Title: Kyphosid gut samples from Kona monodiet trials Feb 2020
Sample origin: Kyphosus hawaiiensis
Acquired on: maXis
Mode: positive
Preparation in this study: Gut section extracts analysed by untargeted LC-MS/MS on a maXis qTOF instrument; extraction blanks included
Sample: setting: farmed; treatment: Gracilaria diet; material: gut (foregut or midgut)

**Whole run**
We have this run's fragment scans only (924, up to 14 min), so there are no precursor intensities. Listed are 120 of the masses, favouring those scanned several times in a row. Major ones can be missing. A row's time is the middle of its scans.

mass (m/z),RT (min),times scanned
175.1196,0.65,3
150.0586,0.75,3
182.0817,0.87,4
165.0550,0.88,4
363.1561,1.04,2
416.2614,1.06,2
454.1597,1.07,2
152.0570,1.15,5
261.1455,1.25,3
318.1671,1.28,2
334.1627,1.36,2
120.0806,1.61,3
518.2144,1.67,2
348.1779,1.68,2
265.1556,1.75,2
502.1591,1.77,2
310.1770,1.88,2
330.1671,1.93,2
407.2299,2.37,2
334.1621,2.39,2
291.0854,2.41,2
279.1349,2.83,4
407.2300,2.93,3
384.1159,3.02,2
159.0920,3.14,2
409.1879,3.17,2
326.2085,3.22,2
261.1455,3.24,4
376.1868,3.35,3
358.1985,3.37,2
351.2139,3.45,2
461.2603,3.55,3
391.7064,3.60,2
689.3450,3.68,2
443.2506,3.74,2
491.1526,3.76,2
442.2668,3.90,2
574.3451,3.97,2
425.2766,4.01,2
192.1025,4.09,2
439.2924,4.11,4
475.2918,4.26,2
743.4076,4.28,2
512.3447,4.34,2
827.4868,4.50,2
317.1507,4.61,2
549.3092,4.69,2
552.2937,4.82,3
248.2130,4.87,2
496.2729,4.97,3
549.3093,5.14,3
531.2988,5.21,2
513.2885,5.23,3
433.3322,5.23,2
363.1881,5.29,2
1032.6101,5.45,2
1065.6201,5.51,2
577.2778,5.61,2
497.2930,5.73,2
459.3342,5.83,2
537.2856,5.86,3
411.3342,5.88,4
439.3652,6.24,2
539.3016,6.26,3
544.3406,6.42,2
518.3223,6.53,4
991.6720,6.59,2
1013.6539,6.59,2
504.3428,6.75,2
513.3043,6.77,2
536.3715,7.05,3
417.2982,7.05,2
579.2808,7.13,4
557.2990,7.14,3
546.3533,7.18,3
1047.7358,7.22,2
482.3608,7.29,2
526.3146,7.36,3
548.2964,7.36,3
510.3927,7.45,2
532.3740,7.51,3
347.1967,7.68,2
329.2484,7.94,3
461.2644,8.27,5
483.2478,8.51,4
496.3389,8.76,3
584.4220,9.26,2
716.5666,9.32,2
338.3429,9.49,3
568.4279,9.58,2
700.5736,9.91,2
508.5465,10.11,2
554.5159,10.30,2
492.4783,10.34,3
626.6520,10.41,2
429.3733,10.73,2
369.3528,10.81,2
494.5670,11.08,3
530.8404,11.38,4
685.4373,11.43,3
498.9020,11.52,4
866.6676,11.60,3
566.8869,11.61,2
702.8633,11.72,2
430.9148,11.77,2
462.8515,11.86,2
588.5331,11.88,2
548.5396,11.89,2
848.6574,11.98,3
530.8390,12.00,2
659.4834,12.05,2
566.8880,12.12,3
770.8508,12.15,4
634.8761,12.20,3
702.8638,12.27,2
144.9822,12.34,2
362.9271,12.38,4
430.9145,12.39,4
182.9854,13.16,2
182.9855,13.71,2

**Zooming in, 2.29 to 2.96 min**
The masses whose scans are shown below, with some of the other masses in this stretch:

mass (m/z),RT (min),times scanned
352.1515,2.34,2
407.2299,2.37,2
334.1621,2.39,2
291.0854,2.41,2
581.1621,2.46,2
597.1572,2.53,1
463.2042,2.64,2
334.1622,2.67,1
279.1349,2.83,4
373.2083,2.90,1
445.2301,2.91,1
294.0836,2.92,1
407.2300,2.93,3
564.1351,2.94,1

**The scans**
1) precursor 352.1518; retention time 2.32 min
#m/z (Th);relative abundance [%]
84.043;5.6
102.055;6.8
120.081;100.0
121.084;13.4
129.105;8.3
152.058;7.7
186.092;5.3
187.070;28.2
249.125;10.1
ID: Likely Phe-Glu-Gly, NC(Cc1ccccc1)C(=O)NC(CCC(=O)O)C(=O)NCC(=O)O or a close isomer (C16H21N3O6, [M+H]+).
Peak assignments: 187.070 = C7H11N2O4+; 186.092 = C12H12NO+; 120.081 = C8H10N+; 102.055 = C4H8NO2+

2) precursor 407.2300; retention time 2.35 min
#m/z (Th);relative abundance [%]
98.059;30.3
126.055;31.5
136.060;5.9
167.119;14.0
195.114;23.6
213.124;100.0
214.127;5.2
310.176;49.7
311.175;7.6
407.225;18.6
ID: Ion C20H31N4O5+, likely [M+H]+ of C20H30N4O5; structure open.
Possible structures for C20H30N4O5 [M+H]+ (probability): 22% O=C(O)C1CCCN1C(=O)C1CCCN1C(=O)C1CCCN1C(=O)C1CCCN1 (in silico); 4% O=C(OC(=O)C1CCCN1C(=O)C1CCCN1)C1CCCN1C(=O)C1CCCN1; 74% other
Peak assignments: 407.225 = C20H31N4O5+ precursor; 311.175 = C19H23N2O2+; 310.176 = C15H24N3O4+ loss of C5H7NO; 213.124 = C10H17N2O3+; 167.119 = C9H15N2O+; 136.060 = C4H10NO4+; 126.055 = C6H8NO2+; 98.059 = C5H8NO+

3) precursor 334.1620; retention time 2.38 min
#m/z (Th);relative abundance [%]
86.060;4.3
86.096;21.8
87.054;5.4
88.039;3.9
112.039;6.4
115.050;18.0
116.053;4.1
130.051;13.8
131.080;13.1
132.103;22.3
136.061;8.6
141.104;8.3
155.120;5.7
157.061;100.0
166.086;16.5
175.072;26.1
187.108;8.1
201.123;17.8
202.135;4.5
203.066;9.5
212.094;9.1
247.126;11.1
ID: Ion C13H24N3O7+, likely [M+H]+ of C13H23N3O7; structure open.
Possible structures for C13H23N3O7 [M+H]+ (probability): 8% Ser-Asp-Leu, CC(C)CC(NC(=O)C(CC(=O)O)NC(=O)C(N)CO)C(=O)O; 5% Ser-Asp-Ile, CCC(C)C(NC(=O)C(CC(=O)O)NC(=O)C(N)CO)C(=O)O; 87% other
Peak assignments: 203.066 = C7H11N2O5+; 201.123 = C9H17N2O3+; 187.108 = C8H15N2O3+; 175.072 = C6H11N2O4+; 166.086 = C9H12NO2+; 157.061 = C6H9N2O3+; 136.061 = C4H10NO4+; 132.103 = C6H14NO2+; 115.050 = C4H7N2O2+; 112.039 = C5H6NO2+; 86.096 = C5H12N+; 86.060 = C4H8NO+

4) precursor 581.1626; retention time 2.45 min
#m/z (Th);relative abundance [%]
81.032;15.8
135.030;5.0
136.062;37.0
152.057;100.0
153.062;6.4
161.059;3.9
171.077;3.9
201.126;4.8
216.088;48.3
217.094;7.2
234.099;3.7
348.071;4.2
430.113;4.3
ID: Ion C20H26N10O9P+, likely [M+H]+ of C20H25N10O9P; structure open. Likely class: Purine nucleotides.
Possible structures for C20H25N10O9P [M+H]+ (probability): 25% Nc1nc2c(ncn2C2CC(O)C(COP(=O)(O)OC3CC(n4cnc5c(N)ncnc54)OC3CO)O2)c(=O)[nH]1; 20% Nc1nc2c(ncn2C2CC(O)C(COP(=O)(O)OCC3OC(n4cnc5c(N)ncnc54)CC3O)O2)c(=O)[nH]1; 6% Nc1nc2c(ncn2C2CC(OP(=O)(O)OCC3OC(n4cnc5c(N)ncnc54)CC3O)C(CO)O2)c(=O)[nH]1; 4% Nc1nc2c(ncn2C2OC(CO)CC2OP(=O)(O)OCC2OC(n3cnc4c(N)ncnc43)CC2O)c(=O)[nH]1; 45% other
Peak assignments: 152.057 = C5H6N5O+; 136.062 = C5H6N5+; 135.030 = C5H3N4O+; 81.032 = C3H3N3+•

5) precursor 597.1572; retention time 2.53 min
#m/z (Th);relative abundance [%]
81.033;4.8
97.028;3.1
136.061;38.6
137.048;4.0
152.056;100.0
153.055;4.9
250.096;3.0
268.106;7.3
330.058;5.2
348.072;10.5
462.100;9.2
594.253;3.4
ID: Ion C20H26N10O10P+, likely [M+H]+ of C20H25N10O10P; structure open.
Possible structures for C20H25N10O10P [M+H]+ (probability): 6% Nc1nc2c(ncn2C2OC(CO)C(O)C2P(=O)(O)OCC2OC(n3cnc4c(N)ncnc43)C(O)C2O)c(=O)[nH]1; 6% Nc1nc2c(ncn2C2OC(CO)CC2OP(=O)(O)OCC2OC(n3cnc4c(N)ncnc43)C(O)C2O)c(=O)[nH]1; 6% COC1OC(n2cnc3c(N)ncnc32)C(O)C1OP(=O)(O)OCC1OC(n2cnc3c(N)ncnc32)C(O)C1O; 6% Nc1ncnc2c1ncn2C1OC(COP(=O)(O)OC2C(CO)OC(n3cnc4c(N)ncnc43)C2O)C(O)C1O; 76% other
Peak assignments: 153.055 = C8H9O3+; 152.056 = C5H6N5O+; 81.033 = C5H5O+

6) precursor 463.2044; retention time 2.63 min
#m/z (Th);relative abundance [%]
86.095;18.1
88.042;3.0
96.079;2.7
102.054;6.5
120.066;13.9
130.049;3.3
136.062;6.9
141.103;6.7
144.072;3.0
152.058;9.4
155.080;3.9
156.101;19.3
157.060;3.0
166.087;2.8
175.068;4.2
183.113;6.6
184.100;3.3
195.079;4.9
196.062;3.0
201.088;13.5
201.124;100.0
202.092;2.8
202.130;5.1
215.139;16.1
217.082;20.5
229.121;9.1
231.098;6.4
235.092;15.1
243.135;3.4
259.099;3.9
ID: Ion C18H31N4O10+, likely [M+H]+ of C18H30N4O10; structure open.
Possible structures for C18H30N4O10 [M+H]+ (probability): 7% Asp-Leu-Thr-Asp, CC(C)CC(NC(=O)C(N)CC(=O)O)C(=O)NC(C(=O)NC(CC(=O)O)C(=O)O)C(C)O; 3% CC(C)CC(NC(=O)C(N)CC(=O)O)C(=O)NC(CC(=O)O)C(=O)NC(C(=O)O)C(C)O (in silico); 3% CCC(C)C(NC(=O)C(N)CC(=O)O)C(=O)NC(CC(=O)O)C(=O)NC(C(=O)O)C(C)O (in silico); 87% other
Peak assignments: 235.092 = C8H15N2O6+; 231.098 = C9H15N2O5+; 217.082 = C8H13N2O5+; 215.139 = C10H19N2O3+; 201.124 = C9H17N2O3+; 201.088 = C8H13N2O4+; 183.113 = C9H15N2O2+; 156.101 = C8H14NO2+; 141.103 = C7H13N2O+; 120.066 = C4H10NO3+; 86.095 = C5H12N+

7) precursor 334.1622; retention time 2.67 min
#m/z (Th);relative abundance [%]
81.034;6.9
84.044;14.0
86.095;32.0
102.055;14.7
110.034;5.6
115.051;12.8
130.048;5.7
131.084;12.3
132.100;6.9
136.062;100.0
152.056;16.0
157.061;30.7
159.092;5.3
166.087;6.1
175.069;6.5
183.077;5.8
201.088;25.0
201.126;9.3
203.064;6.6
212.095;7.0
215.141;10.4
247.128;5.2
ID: Low-mass fragments fit 102.055 C4H8NO2+, 84.044 C4H6NO+, 81.034 C5H5O+. No formula scored well. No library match.

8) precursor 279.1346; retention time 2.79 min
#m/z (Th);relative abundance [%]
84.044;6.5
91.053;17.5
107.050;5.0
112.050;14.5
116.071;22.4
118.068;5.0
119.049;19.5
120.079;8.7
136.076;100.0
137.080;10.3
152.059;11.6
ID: tyrosyl-proline, NC(Cc1ccc(O)cc1)C(=O)N1CCCC1C(=O)O or a close isomer (C14H18N2O4, [M+H]+). Likely class: Carboxylic acids and derivatives.
Peak assignments: 152.059 = C7H8N2O2+•; 136.076 = C8H10NO+; 119.049 = C8H7O+; 116.071 = C5H10NO2+; 84.044 = C4H6NO+

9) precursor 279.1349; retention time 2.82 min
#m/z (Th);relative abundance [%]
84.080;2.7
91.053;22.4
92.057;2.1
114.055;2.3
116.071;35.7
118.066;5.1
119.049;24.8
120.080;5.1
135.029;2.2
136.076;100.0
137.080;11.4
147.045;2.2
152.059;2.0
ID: Tentative: tyrosyl-proline (C14H18N2O4, [M+H]+), NC(Cc1ccc(O)cc1)C(=O)N1CCCC1C(=O)O, or a close isomer. (Organic acids and derivatives / Carboxylic acids and derivatives).
Peak assignments: 136.076 = C8H10NO+; 120.080 = C8H10N+; 119.049 = C8H7O+; 116.071 = C5H10NO2+; 114.055 = C5H8NO2+; 91.053 = C7H7+; 84.080 = C5H10N+

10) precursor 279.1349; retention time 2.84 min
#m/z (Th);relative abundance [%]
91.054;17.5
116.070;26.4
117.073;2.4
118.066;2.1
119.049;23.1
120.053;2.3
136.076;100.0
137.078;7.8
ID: C14H18N2O4, [M+H]+: tyrosyl-proline or an isomer (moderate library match). NC(Cc1ccc(O)cc1)C(=O)N1CCCC1C(=O)O.
Peak assignments: 136.076 = C8H10NO+; 119.049 = C8H7O+; 118.066 = C8H8N+; 116.070 = C5H10NO2+; 91.054 = C7H7+

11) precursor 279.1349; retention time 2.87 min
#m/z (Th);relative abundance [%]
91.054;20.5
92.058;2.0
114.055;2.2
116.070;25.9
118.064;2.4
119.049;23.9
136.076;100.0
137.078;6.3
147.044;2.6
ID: Level 2: tyrosyl-proline | C14H18N2O4 | [M+H]+ | NC(Cc1ccc(O)cc1)C(=O)N1CCCC1C(=O)O.
Peak assignments: 147.044 = C9H7O2+; 136.076 = C8H10NO+ tyrosine immonium; 119.049 = C8H7O+; 118.064 = C8H8N+; 116.070 = C5H10NO2+; 114.055 = C5H8NO2+; 91.054 = C7H7+ benzyl/tropylium

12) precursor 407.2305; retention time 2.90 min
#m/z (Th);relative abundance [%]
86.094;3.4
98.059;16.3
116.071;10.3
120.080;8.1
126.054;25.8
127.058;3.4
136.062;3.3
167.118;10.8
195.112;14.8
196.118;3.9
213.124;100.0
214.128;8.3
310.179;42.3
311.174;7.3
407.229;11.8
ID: Ion C20H31N4O5+, likely [M+H]+ of C20H30N4O5; structure open.
Possible structures for C20H30N4O5 [M+H]+ (probability): 22% O=C(O)C1CCCN1C(=O)C1CCCN1C(=O)C1CCCN1C(=O)C1CCCN1 (in silico); 4% O=C(OC(=O)C1CCCN1C(=O)C1CCCN1)C1CCCN1C(=O)C1CCCN1; 74% other
Peak assignments: 407.229 = C20H31N4O5+ precursor; 311.174 = C19H23N2O2+; 213.124 = C10H17N2O3+; 195.112 = C10H15N2O2+; 167.118 = C9H15N2O+; 126.054 = C6H8NO2+; 116.071 = C5H10NO2+; 98.059 = C5H8NO+

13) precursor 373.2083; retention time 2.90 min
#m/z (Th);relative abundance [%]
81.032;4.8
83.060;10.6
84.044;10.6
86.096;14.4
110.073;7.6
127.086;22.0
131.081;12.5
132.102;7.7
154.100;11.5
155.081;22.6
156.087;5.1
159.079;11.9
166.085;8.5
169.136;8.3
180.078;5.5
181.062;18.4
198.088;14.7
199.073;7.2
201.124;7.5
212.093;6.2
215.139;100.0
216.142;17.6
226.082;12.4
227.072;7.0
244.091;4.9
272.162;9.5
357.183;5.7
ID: Ion formula probably C16H29N4O6+.
Peak assignments: 226.082 = C9H12N3O4+; 215.139 = C10H19N2O3+; 201.124 = C9H17N2O3+; 198.088 = C8H12N3O3+; 181.062 = C11H7N3+•; 159.079 = C11H11O+; 155.081 = C7H11N2O2+; 132.102 = C6H14NO2+; 131.081 = C5H11N2O2+; 127.086 = C6H11N2O+; 86.096 = C5H12N+; 84.044 = C4H6NO+; 83.060 = C4H7N2+

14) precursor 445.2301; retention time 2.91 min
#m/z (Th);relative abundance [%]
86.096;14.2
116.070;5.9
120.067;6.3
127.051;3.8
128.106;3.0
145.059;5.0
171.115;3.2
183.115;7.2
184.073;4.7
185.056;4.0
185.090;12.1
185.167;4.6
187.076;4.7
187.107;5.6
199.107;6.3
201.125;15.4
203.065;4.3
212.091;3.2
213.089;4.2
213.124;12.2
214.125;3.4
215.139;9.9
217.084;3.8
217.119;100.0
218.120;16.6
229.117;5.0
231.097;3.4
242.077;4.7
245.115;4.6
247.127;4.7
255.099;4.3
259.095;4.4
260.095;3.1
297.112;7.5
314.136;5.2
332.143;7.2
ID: Ion formula probably C19H33N4O8+.
Possible structures for C19H32N4O8 [M+H]+ (probability): 5% CCC(C)C(N)C(=O)NC(CC(=O)O)C(=O)N1CCCC1C(=O)NC(C(=O)O)C(C)O (in silico); 5% CC(C)CC(N)C(=O)NC(CC(=O)O)C(=O)N1CCCC1C(=O)NC(C(=O)O)C(C)O (in silico); 90% other
Peak assignments: 332.143 = C13H22N3O7+; 242.077 = C9H12N3O5+; 217.119 = C9H17N2O4+; 215.139 = C10H19N2O3+; 213.124 = C10H17N2O3+; 203.065 = C7H11N2O5+; 201.125 = C12H15N3+•; 199.107 = C9H15N2O3+; 187.107 = C8H15N2O3+; 187.076 = C12H11O2+; 185.056 = C7H9N2O4+; 116.070 = C5H10NO2+; 86.096 = C5H12N+

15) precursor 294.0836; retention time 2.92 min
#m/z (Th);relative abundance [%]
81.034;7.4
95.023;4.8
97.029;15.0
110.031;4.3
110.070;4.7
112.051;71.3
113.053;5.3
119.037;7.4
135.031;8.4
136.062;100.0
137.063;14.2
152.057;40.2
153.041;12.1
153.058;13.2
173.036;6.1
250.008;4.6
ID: Low-mass fragments fit 97.029 C5H5O2+. No formula scored well. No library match.

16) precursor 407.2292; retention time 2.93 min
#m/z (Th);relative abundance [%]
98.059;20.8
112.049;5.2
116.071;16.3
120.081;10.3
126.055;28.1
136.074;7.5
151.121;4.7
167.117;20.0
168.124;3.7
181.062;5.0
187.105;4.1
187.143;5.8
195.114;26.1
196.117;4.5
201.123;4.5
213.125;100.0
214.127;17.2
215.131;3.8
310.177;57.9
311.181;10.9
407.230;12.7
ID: Ion C20H31N4O5+, likely [M+H]+ of C20H30N4O5; structure open.
Possible structures for C20H30N4O5 [M+H]+ (probability): 22% O=C(O)C1CCCN1C(=O)C1CCCN1C(=O)C1CCCN1C(=O)C1CCCN1 (in silico); 4% O=C(OC(=O)C1CCCN1C(=O)C1CCCN1)C1CCCN1C(=O)C1CCCN1; 74% other
Peak assignments: 407.230 = C20H31N4O5+ precursor; 310.177 = C15H24N3O4+ loss of C5H7NO; 213.125 = C13H15N3+•; 201.123 = C9H17N2O3+; 167.117 = C9H15N2O+; 126.055 = C6H8NO2+; 120.081 = C8H10N+; 116.071 = C5H10NO2+; 112.049 = C4H6N3O+; 98.059 = C5H8NO+

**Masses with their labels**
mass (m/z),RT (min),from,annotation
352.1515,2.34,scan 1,"likely Phe-Glu-Gly or an isomer, C16H21N3O6 [M+H]+"
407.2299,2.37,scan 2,probably C20H30N4O5 [M+H]+
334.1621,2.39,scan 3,probably C13H23N3O7 [M+H]+
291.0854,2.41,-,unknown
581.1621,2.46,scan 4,probably C20H25N10O9P [M+H]+
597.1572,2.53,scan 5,probably C20H25N10O10P [M+H]+
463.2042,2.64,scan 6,probably C18H30N4O10 [M+H]+
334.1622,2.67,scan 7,unknown
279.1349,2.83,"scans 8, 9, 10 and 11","tyrosyl-proline or an isomer, C14H18N2O4 [M+H]+"
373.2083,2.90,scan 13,tentatively C16H29N4O6+
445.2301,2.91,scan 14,tentatively C19H33N4O8+
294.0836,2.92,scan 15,unknown
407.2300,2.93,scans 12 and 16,probably C20H30N4O5 [M+H]+
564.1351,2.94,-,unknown